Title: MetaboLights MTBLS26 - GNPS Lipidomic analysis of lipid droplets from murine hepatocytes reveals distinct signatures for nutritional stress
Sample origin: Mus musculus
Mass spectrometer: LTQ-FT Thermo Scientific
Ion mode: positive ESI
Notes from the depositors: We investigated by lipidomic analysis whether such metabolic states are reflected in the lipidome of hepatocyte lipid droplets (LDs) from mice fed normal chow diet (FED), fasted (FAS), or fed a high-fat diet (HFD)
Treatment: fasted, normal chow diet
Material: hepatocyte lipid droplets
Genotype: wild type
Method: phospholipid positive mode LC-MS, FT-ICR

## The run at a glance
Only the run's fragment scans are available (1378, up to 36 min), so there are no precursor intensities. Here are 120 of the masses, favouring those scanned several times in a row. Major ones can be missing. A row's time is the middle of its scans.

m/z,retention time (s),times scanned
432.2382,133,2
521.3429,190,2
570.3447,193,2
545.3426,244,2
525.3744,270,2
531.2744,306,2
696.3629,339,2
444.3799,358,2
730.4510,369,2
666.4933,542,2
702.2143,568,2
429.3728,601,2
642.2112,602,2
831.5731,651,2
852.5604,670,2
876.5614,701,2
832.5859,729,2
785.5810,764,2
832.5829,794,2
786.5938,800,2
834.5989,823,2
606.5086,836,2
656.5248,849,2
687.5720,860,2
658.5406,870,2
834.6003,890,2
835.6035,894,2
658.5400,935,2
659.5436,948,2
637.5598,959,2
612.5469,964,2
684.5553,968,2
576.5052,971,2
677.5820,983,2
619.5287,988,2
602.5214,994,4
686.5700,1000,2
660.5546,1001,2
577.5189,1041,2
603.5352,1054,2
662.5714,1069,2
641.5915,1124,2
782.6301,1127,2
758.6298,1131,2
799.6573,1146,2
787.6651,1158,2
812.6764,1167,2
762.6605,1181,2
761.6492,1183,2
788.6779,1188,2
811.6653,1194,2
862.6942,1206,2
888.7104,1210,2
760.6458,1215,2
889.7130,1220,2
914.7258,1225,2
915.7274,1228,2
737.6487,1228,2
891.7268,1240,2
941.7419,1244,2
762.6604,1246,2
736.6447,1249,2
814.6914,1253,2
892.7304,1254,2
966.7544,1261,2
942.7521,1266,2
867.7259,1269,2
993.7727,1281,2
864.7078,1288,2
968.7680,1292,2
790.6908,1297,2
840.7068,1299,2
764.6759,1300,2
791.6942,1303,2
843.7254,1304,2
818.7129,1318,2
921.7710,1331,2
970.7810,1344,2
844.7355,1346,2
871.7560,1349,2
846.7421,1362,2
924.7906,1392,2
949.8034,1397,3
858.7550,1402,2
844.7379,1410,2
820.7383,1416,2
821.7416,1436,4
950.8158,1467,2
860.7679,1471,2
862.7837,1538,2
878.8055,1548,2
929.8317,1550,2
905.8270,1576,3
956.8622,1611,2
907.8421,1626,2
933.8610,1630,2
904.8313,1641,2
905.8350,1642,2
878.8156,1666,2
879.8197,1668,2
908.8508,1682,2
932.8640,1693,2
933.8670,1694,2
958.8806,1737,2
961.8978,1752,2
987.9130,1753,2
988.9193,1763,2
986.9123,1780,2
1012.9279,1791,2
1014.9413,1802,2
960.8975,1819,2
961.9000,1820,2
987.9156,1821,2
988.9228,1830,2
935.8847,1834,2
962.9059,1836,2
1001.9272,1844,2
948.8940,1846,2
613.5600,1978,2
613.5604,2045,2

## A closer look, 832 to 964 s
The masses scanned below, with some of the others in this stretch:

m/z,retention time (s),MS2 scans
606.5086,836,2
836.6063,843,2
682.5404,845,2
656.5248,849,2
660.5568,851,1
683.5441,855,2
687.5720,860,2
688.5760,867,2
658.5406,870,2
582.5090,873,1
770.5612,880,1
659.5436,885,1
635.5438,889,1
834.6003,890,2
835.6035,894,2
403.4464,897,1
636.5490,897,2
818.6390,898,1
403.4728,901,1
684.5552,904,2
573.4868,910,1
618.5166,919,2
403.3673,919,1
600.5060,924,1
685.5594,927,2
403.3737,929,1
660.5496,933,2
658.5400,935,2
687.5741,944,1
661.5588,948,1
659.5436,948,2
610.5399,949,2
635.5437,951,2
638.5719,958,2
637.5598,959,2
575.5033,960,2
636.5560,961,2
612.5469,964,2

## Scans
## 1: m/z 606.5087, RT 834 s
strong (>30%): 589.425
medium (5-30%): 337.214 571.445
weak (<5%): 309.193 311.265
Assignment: Best ion formula, uncertain: C37H68NO5+. Some main peaks are unassigned, so the spectrum may be mixed.

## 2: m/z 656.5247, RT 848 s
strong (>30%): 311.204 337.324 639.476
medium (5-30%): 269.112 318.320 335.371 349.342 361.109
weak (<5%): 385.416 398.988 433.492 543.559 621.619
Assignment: Best ion formula, uncertain: C41H70NO5+.
Fragment ions: 311.204 = C21H27O2+

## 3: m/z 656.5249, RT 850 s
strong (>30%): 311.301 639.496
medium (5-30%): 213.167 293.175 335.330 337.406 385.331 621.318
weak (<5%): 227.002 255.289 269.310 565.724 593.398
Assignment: Best ion formula, uncertain: C41H70NO5+. A better scan would help confirm this. Some main peaks are unassigned, so the spectrum may be mixed.

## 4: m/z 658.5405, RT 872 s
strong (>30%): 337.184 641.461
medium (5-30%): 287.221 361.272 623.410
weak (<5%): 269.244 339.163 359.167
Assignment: Best ion formula, uncertain: C41H72NO5+. Some main peaks are unassigned, so the spectrum may be mixed.

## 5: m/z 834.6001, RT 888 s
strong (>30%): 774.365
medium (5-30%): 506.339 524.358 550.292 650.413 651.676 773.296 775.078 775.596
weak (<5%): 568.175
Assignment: Best ion formula, uncertain: C46H86NNaO8P+. This ion alone may not settle the call. Some main peaks are unassigned, so the spectrum may be mixed.

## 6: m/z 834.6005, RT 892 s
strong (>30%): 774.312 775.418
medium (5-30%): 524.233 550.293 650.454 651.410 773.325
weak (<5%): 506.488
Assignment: Best ion formula, uncertain: C48H85NO8P+. Some main peaks are unassigned, so the spectrum may be mixed.

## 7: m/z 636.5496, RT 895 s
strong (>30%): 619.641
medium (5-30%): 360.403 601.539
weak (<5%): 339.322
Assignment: Reads as inorganic or metal-containing ion.

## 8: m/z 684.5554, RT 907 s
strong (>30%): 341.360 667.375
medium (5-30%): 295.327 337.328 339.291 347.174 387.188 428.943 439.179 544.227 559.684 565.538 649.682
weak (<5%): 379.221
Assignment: Best ion formula, uncertain: C43H74NO5+. A better scan would help confirm this. Some main peaks are unassigned, so the spectrum may be mixed.

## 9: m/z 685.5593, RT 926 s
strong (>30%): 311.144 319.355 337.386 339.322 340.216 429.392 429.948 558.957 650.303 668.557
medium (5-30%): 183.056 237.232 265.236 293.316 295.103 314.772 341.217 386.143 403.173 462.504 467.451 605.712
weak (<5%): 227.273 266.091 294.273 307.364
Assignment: Best ion formula, uncertain: C43H74NO5+. The selected precursor is its M+1 isotope peak.

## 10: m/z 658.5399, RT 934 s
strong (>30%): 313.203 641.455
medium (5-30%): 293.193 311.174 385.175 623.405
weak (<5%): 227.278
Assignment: Best ion formula, uncertain: C41H72NO5+. A better scan would help confirm this.
Fragment ions: 313.203 = C17H29O5+

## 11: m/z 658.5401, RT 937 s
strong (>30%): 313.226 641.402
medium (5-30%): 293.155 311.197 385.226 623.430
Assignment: Best ion formula, uncertain: C41H72NO5+. A better scan would help confirm this.
Fragment ions: 293.155 = C20H21O2+ | 311.197 = C21H27O2+

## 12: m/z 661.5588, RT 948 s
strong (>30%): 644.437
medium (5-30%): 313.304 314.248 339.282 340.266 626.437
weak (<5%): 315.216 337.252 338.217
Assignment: Best ion formula, uncertain: C41H74NO5+. The selected precursor is its M+1 isotope peak.

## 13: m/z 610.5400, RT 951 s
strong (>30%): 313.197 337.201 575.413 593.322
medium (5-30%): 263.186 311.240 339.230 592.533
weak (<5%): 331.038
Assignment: Best ion formula, uncertain: C37H72NO5+. Some main peaks are unassigned, so the spectrum may be mixed.

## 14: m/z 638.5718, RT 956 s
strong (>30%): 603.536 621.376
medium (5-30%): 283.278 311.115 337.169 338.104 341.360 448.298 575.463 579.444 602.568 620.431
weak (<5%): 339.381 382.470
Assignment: Best ion formula, uncertain: C39H76NO5+.

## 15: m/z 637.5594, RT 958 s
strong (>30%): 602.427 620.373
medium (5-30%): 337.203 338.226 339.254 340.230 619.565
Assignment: Best ion formula, uncertain: C39H74NO5+. The selected precursor is its M+1 isotope peak.

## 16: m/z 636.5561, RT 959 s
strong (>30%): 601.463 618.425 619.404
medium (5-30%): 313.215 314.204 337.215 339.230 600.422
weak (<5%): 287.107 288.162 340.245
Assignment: Best ion formula, uncertain: C39H74NO5+. A better scan would help confirm this. Some main peaks are unassigned, so the spectrum may be mixed.

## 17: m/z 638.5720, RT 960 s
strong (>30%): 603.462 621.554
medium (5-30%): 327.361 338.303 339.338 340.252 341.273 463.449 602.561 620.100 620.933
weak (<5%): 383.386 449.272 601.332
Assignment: Best ion formula, uncertain: C39H76NO5+. A better scan would help confirm this. Some main peaks are unassigned, so the spectrum may be mixed.

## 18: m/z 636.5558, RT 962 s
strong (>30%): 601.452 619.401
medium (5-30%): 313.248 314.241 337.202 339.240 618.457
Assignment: Best ion formula, uncertain: C39H74NO5+. A better scan would help confirm this. Some main peaks are unassigned, so the spectrum may be mixed.

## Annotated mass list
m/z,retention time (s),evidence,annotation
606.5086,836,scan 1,tentatively C37H68NO5+ (the spectrum may be mixed)
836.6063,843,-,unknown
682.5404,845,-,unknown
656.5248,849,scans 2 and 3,tentatively C41H70NO5+
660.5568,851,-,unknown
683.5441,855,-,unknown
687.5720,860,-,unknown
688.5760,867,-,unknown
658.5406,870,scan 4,tentatively C41H72NO5+ (the spectrum may be mixed)
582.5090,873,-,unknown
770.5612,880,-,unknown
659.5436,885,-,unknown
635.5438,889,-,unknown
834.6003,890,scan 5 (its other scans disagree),tentatively C46H86NNaO8P+ (the spectrum may be mixed)
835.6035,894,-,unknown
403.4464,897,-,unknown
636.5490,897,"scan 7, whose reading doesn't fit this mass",unknown
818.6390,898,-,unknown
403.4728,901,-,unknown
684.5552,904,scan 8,tentatively C43H74NO5+ (the spectrum may be mixed)
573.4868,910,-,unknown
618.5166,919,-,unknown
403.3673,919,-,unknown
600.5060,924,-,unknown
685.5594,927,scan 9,perhaps an isotope peak of C43H74NO5+
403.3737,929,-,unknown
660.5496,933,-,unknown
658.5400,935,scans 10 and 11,tentatively C41H72NO5+
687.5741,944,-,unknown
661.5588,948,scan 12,perhaps an isotope peak of C41H74NO5+
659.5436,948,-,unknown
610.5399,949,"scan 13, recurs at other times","tentatively C37H72NO5+ (the spectrum may be mixed) (perhaps background, or a peak's tail)"
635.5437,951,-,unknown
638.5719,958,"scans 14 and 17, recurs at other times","tentatively C39H76NO5+ (perhaps background, or a peak's tail)"
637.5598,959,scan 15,perhaps an isotope peak of C39H74NO5+
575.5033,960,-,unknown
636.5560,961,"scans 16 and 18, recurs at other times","tentatively C39H74NO5+ (the spectrum may be mixed) (perhaps background, or a peak's tail)"
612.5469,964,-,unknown